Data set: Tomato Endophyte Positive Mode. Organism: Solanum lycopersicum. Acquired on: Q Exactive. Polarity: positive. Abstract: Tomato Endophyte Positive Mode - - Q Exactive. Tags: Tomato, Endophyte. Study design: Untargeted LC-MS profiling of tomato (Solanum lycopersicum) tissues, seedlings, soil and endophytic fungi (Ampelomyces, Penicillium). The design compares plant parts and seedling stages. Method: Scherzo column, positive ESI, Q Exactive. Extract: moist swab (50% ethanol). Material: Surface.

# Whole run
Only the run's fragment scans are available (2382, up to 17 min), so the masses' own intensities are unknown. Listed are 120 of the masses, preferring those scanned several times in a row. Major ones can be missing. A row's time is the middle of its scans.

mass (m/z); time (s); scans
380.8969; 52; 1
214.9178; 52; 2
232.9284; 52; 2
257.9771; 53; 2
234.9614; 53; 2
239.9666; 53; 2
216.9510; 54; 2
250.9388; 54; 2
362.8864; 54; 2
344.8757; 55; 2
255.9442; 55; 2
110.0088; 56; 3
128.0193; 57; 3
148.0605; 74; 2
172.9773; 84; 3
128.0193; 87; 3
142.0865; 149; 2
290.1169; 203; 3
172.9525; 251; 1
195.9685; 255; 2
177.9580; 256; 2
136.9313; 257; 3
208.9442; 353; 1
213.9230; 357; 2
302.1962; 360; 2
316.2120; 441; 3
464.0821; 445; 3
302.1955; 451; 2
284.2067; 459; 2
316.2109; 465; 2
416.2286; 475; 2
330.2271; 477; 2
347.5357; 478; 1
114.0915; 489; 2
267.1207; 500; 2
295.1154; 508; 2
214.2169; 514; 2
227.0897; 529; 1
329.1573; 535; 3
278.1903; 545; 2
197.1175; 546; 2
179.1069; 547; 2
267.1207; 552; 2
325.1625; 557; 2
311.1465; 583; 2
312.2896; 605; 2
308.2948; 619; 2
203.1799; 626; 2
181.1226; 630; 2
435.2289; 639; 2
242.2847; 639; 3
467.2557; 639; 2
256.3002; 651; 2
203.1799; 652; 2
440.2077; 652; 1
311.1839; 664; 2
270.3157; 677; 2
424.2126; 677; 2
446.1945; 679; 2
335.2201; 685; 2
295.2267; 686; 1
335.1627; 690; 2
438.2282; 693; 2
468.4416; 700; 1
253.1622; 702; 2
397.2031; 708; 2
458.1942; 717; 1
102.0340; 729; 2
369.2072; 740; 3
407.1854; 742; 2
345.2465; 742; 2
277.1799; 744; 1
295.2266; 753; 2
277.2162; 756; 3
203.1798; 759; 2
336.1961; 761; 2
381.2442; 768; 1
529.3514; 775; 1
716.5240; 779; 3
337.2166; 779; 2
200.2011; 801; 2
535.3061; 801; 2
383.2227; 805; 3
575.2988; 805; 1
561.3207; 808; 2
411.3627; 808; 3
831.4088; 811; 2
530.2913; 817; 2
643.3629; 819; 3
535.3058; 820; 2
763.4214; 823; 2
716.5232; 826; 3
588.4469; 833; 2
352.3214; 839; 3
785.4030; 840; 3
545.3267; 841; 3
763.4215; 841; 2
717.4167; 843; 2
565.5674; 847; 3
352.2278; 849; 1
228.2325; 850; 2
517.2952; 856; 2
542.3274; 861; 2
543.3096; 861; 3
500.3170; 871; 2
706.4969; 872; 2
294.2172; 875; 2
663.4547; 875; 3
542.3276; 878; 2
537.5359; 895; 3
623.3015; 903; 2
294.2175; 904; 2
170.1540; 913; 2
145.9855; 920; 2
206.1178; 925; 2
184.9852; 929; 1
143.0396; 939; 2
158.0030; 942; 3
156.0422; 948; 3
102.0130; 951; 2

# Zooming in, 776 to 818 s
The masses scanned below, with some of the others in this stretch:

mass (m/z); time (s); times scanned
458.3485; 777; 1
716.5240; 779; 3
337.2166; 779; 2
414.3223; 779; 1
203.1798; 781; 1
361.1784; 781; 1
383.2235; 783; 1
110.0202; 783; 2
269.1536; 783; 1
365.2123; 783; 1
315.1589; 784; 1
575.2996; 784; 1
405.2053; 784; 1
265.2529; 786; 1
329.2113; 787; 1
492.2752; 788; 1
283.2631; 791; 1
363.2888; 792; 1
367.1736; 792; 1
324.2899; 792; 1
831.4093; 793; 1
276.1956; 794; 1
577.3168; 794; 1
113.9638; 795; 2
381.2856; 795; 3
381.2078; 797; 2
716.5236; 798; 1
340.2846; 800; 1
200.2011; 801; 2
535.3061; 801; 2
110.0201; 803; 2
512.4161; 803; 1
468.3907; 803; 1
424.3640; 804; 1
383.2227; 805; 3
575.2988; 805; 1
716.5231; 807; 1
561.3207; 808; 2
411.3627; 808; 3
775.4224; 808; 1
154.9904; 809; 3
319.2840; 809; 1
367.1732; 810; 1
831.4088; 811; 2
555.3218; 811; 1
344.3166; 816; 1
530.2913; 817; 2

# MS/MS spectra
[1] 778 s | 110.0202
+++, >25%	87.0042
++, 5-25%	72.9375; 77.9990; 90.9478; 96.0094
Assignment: Reads as inorganic or metal-containing ion.

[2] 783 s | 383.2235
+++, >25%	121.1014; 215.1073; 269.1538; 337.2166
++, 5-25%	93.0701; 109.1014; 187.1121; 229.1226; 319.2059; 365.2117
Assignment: Ranked ion formulas (unconfirmed): C24H31O4+ 0.84. Under C24H31O4+: peaks explained: 365.2117 C24H29O3+, 337.2166 C23H29O2+, 319.2059 C23H27O+, 269.1538 C18H21O2+, 229.1226 C15H17O2+, 215.1073 C14H15O2+, 187.1121 C13H15O+, 121.1014 C9H13+, 109.1014 C8H13+, 93.0701 C7H9+. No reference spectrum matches. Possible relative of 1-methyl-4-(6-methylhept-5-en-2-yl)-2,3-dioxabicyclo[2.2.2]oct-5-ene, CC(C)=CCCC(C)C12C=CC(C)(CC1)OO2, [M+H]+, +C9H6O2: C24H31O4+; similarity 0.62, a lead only.

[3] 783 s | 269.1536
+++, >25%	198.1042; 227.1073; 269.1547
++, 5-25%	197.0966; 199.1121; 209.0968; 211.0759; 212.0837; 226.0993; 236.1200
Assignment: Composition C18H21O2+; not identified further.
Peak assignments: 269.1547: precursor; 236.1200: C17H16O+•; 227.1073: C15H15O2+ loss of C3H6; 226.0993: C15H14O2+•; 212.0837: C14H12O2+•; 211.0759: C14H11O2+ loss of C4H10; 209.0968: C15H13O+ loss of C3H8O; 199.1121: C14H15O+ loss of C4H6O; 198.1042: C14H14O+•; 197.0966: C14H13O+ loss of C4H8O

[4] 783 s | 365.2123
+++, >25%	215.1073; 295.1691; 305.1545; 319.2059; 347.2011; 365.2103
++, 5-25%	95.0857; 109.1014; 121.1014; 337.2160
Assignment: Tentative composition C24H29O3+.
Peak assignments: 365.2103: precursor; 347.2011: C24H27O2+ loss of H2O; 337.2160: C23H29O2+ loss of CO; 319.2059: C23H27O+ loss of CH2O2; 305.1545: C21H21O2+ loss of C3H8O; 295.1691: C20H23O2+ loss of C4H6O; 215.1073: C14H15O2+; 121.1014: C9H13+; 109.1014: C8H13+; 95.0857: C7H11+

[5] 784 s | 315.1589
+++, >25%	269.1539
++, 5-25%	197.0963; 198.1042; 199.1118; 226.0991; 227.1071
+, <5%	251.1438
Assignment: Likely formula C19H22O4 ([M+H]+, ion C19H23O4+).
Peak assignments: 269.1539: C18H21O2+ loss of CH2O2; 251.1438: C18H19O+ loss of CH2O2 + H2O; 227.1071: C15H15O2+ loss of C4H8O2; 199.1118: C14H15O+; 198.1042: C14H14O+•; 197.0963: C14H13O+

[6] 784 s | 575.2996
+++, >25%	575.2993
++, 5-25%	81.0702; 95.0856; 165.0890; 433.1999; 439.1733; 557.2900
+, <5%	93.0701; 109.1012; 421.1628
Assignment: Tentative composition C33H44NaO7+.
Peak assignments: 575.2993: precursor; 557.2900: C33H42NaO6+ loss of H2O; 421.1628: C23H26NaO6+; 165.0890: C8H14NaO2+; 109.1012: C8H13+; 95.0856: C7H11+; 93.0701: C7H9+; 81.0702: C6H9+

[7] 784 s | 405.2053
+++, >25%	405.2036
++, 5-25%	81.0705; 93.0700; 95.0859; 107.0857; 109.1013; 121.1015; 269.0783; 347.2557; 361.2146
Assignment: Tentative composition C24H30NaO4+. Another ion of the same compound would help confirm this.
Peak assignments: 405.2036: precursor; 361.2146: C23H30NaO2+ loss of CO2; 269.0783: C14H14NaO4+; 121.1015: C9H13+; 109.1013: C8H13+; 107.0857: C8H11+; 95.0859: C7H11+; 93.0700: C7H9+; 81.0705: C6H9+

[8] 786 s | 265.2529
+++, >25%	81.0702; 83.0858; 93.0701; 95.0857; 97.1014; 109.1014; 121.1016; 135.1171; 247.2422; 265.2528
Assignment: Composition C18H33O+; not identified further.
Peak assignments: 265.2528: precursor; 247.2422: C18H31+ loss of H2O; 135.1171: C10H15+; 121.1016: C9H13+; 109.1014: C8H13+; 97.1014: C7H13+; 95.0857: C7H11+; 93.0701: C7H9+; 83.0858: C6H11+; 81.0702: C6H9+

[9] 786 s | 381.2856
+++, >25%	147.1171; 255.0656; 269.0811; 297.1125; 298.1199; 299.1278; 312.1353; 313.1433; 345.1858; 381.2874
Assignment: Fragments with one fitting formula: 147.1171 C11H15+. No formula scored well. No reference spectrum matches.

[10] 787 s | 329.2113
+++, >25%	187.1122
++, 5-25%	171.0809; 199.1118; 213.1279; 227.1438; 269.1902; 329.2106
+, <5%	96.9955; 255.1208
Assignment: [M+H]+ of C21H28O3; a weak lead is methyl 7-oxodehydroabietate, COC(=O)C1(C)CCCC2(C)c3ccc(C(C)C)cc3C(=O)CC12 or something close to it.
Peak assignments: 329.2106: precursor; 269.1902: C19H25O+ loss of C2H4O2; 227.1438: C16H19O+; 213.1279: C15H17O+; 199.1118: C14H15O+; 187.1122: C13H15O+; 171.0809: C12H11O+
Ranked candidates for C21H28O3 [M+H]+: methyl 7-oxodehydroabietate, COC(=O)C1(C)CCCC2(C)c3ccc(C(C)C)cc3C(=O)CC12, p=0.33; COC(=O)C1(C)CCCC2(C)c3cc(O)c(C(C)C)cc3C=CC12, p=0.08; C=C(C)c1cc(O)cc2c1CCC1C(C)(C(=O)OC)CCCC21C, p=0.05; Cc1c(C(C)C)ccc2c1C(=O)CC1C(C)(C(=O)O)CCCC21C, p=0.04; other, p=0.50

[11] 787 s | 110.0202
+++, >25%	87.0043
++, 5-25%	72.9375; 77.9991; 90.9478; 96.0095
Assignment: Reads as inorganic or metal-containing ion.

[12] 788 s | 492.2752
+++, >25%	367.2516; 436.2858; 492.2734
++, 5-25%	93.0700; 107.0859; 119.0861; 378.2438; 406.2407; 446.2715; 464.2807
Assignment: Tentative composition C30H38NO5+.
Peak assignments: 492.2734: precursor; 464.2807: C29H38NO4+ loss of CO; 446.2715: C29H36NO3+ loss of CH2O2; 436.2858: C28H38NO3+ loss of C2O2; 406.2407: C26H32NO3+ loss of C4H6O2; 378.2438: C25H32NO2+; 367.2516: C24H33NO2+•; 119.0861: C9H11+; 107.0859: C8H11+; 93.0700: C7H9+

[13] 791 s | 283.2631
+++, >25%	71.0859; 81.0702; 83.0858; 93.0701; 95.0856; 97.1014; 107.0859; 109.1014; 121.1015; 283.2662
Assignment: Tentative: FA 18:1 (C18H34O2, [M+H]+).
Peak assignments: 283.2662: precursor; 121.1015: C9H13+; 109.1014: C8H13+; 107.0859: C8H11+; 97.1014: C7H13+; 95.0856: C7H11+; 93.0701: C7H9+; 83.0858: C6H11+; 81.0702: C6H9+; 71.0859: C5H11+

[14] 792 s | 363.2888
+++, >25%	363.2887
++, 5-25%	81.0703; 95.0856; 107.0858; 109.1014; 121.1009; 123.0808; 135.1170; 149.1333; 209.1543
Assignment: Level 3: related to FA 20:3, with +C3H4O (+56.0262 Da). So [M+H]+ of C23H38O3. The link is tentative.
Peak assignments: 363.2887: precursor; 209.1543: C13H21O2+; 149.1333: C11H17+; 135.1170: C10H15+; 123.0808: C8H11O+; 121.1009: C9H13+; 109.1014: C8H13+; 107.0858: C8H11+; 95.0856: C7H11+; 81.0703: C6H9+

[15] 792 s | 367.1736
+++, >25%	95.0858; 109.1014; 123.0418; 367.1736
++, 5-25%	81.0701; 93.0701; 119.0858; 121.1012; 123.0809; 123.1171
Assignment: Likely formula C17H28O7 ([M+Na]+, ion C17H28NaO7+).
Peak assignments: 367.1736: precursor; 123.1171: C9H15+; 123.0809: C8H11O+; 123.0418: C5H8NaO2+; 121.1012: C9H13+; 119.0858: C9H11+; 109.1014: C8H13+; 95.0858: C7H11+; 93.0701: C7H9+; 81.0701: C6H9+

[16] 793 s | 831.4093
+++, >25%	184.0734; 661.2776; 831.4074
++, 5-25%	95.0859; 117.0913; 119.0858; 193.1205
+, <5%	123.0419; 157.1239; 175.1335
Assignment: Fragments with one fitting formula: 119.0858 C9H11+, 95.0859 C7H11+. No formula scored well. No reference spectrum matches.

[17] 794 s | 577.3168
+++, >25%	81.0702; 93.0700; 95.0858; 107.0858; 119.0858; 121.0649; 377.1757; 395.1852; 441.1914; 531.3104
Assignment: Tentative composition C35H45O7+.
Peak assignments: 531.3104: C34H43O5+ loss of CH2O2; 441.1914: C25H29O7+; 395.1852: C24H27O5+; 377.1757: C24H25O4+; 121.0649: C8H9O+; 119.0858: C9H11+; 107.0858: C8H11+; 95.0858: C7H11+; 93.0700: C7H9+; 81.0702: C6H9+

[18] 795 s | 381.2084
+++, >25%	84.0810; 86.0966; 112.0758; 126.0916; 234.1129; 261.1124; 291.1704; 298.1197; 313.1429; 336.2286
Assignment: Fragments with one fitting formula: 86.0966 C5H12N+, 84.0810 C5H10N+. Often a marker: 86.0966 (leucine or isoleucine immonium), 84.0810 (lysine or pipecolate immonium); isomers are possible. No formula scored well. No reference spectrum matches.

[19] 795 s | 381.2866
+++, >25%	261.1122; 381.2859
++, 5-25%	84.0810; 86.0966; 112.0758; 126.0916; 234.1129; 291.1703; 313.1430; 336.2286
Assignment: Precursor loses C2H7N to 336.2286. Fragments with one fitting formula: 86.0966 C5H12N+, 84.0810 C5H10N+. Often a marker: 86.0966 (leucine or isoleucine immonium), 84.0810 (lysine or pipecolate immonium); isomers are possible. No formula scored well. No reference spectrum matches.

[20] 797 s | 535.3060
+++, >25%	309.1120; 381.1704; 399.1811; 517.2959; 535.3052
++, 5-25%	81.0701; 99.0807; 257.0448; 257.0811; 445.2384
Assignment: Tentative composition C33H43O6+.
Peak assignments: 535.3052: precursor; 517.2959: C33H41O5+ loss of H2O; 445.2384: C29H33O4+ loss of C4H10O2; 399.1811: C23H27O6+; 381.1704: C23H25O5+; 309.1120: C19H17O4+; 257.0811: C15H13O4+; 257.0448: C14H9O5+; 99.0807: C6H11O+; 81.0701: C6H9+

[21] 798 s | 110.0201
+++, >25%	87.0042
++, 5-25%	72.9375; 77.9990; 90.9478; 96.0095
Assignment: Reads as inorganic or metal-containing ion.

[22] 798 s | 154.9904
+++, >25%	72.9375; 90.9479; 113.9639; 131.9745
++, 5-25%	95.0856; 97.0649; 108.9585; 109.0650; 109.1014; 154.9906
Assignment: Reads as inorganic or metal-containing ion.

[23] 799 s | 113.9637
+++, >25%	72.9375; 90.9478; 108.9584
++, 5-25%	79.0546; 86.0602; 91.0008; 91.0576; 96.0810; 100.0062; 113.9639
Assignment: Probably not a sample metabolite as such: iron adduct ion, FeC2H4NO+.

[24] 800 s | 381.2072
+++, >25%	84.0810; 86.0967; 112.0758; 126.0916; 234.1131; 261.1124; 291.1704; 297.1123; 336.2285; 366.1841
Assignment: Fragments with one fitting formula: 86.0967 C5H12N+, 84.0810 C5H10N+. Often a marker: 86.0967 (leucine or isoleucine immonium), 84.0810 (lysine or pipecolate immonium); isomers are possible. No formula scored well. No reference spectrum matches.

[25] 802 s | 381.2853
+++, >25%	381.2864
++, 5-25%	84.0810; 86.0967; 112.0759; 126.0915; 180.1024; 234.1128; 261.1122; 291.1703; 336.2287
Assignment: Precursor loses C2H7N to 336.2287. Fragments with one fitting formula: 86.0967 C5H12N+, 84.0810 C5H10N+. Often a marker: 86.0967 (leucine or isoleucine immonium), 84.0810 (lysine or pipecolate immonium); isomers are possible. No formula scored well. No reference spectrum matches.

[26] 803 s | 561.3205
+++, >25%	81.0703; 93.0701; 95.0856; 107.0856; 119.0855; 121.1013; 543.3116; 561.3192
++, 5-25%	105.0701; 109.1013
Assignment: Tentative composition C35H45O6+.
Peak assignments: 561.3192: precursor; 543.3116: C35H43O5+ loss of H2O; 121.1013: C9H13+; 119.0855: C9H11+; 109.1013: C8H13+; 107.0856: C8H11+; 105.0701: C8H9+; 95.0856: C7H11+; 93.0701: C7H9+; 81.0703: C6H9+

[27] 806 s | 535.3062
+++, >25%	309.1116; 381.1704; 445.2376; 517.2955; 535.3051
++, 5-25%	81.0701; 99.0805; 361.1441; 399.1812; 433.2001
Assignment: Tentative composition C33H43O6+.
Peak assignments: 535.3051: precursor; 517.2955: C33H41O5+ loss of H2O; 445.2376: C29H33O4+ loss of C4H10O2; 433.2001: C27H29O5+; 399.1812: C23H27O6+; 381.1704: C23H25O5+; 361.1441: C23H21O4+; 309.1116: C19H17O4+; 99.0805: C6H11O+; 81.0701: C6H9+

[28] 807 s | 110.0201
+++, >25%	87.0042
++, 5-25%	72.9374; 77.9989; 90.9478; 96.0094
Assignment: Reads as inorganic or metal-containing ion.

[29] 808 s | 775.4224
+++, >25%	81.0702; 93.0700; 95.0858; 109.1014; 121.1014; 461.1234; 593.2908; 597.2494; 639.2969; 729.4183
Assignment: Precursor loses CH2O2 to 729.4183. Fragments with one fitting formula: 121.1014 C9H13+, 109.1014 C8H13+, 95.0858 C7H11+, 93.0700 C7H9+, 81.0702 C6H9+. No formula scored well. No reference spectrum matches.

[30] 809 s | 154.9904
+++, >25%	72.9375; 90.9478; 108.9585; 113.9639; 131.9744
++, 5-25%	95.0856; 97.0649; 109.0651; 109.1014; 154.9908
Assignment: Reads as inorganic or metal-containing ion.

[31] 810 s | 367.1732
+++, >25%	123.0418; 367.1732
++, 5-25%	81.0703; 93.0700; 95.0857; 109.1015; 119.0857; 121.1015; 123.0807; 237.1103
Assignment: Tentative composition C17H28NaO7+. A better scan would help confirm this.
Peak assignments: 367.1732: precursor; 237.1103: C11H18NaO4+; 123.0807: C8H11O+; 123.0418: C5H8NaO2+; 121.1015: C9H13+; 119.0857: C9H11+; 109.1015: C8H13+; 95.0857: C7H11+; 93.0700: C7H9+; 81.0703: C6H9+

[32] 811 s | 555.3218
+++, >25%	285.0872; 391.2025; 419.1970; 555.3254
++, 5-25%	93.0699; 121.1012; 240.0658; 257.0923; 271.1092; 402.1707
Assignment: Fragments with one fitting formula: 121.1012 C9H13+, 93.0699 C7H9+. Ranked ion formulas (unconfirmed): C35H43N2O4+ 0.30. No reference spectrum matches.

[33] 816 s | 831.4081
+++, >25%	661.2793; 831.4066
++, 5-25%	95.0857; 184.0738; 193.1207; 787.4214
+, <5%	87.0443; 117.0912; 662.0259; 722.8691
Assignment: Precursor loses CO2 to 787.4214. Fragments with one fitting formula: 95.0857 C7H11+, 87.0443 C4H7O2+. No formula scored well. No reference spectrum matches.

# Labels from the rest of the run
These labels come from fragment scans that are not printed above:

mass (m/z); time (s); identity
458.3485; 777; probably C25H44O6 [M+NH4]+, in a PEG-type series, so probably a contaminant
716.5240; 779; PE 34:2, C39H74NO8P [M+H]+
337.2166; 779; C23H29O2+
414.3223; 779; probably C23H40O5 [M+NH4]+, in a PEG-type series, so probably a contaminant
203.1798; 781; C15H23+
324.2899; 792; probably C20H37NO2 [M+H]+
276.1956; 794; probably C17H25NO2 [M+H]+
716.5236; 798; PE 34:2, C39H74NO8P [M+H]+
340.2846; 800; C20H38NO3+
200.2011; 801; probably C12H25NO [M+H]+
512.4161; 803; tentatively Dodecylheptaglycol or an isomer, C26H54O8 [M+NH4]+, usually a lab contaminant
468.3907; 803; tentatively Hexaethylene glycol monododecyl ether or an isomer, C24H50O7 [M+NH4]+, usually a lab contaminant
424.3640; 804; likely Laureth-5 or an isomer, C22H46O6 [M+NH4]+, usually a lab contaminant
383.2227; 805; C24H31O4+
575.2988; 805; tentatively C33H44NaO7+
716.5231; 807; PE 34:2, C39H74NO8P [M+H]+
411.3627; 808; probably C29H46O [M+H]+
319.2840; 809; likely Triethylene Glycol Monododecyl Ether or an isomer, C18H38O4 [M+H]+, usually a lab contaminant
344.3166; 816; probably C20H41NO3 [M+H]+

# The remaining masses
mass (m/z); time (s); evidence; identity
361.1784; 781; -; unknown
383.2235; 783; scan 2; unknown
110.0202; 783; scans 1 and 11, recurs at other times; probably an inorganic or metal-containing ion (perhaps background, or a peak's tail)
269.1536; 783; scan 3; C18H21O2+
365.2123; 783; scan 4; tentatively C24H29O3+
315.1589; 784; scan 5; probably C19H22O4 [M+H]+
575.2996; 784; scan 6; tentatively C33H44NaO7+
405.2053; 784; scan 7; tentatively C24H30NaO4+
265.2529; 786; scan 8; C18H33O+
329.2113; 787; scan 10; tentatively methyl 7-oxodehydroabietate or an isomer, C21H28O3 [M+H]+
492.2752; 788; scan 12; tentatively C30H38NO5+
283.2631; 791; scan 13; tentatively FA 18:1 or an isomer, C18H34O2 [M+H]+
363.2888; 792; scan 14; probably C23H38O3 [M+H]+
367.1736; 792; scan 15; probably C17H28O7 [M+Na]+
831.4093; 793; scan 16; unknown
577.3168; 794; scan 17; tentatively C35H45O7+
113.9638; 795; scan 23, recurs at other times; probably an iron adduct ion (perhaps background, or a peak's tail)
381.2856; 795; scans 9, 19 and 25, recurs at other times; unknown (perhaps background, or a peak's tail)
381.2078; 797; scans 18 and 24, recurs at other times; unknown (perhaps background, or a peak's tail)
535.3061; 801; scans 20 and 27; tentatively C33H43O6+
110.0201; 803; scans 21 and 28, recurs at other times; probably an inorganic or metal-containing ion (perhaps background, or a peak's tail)
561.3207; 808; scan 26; tentatively C35H45O6+
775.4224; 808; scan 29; unknown
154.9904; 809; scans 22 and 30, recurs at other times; probably an inorganic or metal-containing ion (perhaps background, or a peak's tail)
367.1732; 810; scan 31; tentatively C17H28NaO7+
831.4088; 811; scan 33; unknown
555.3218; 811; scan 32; unknown
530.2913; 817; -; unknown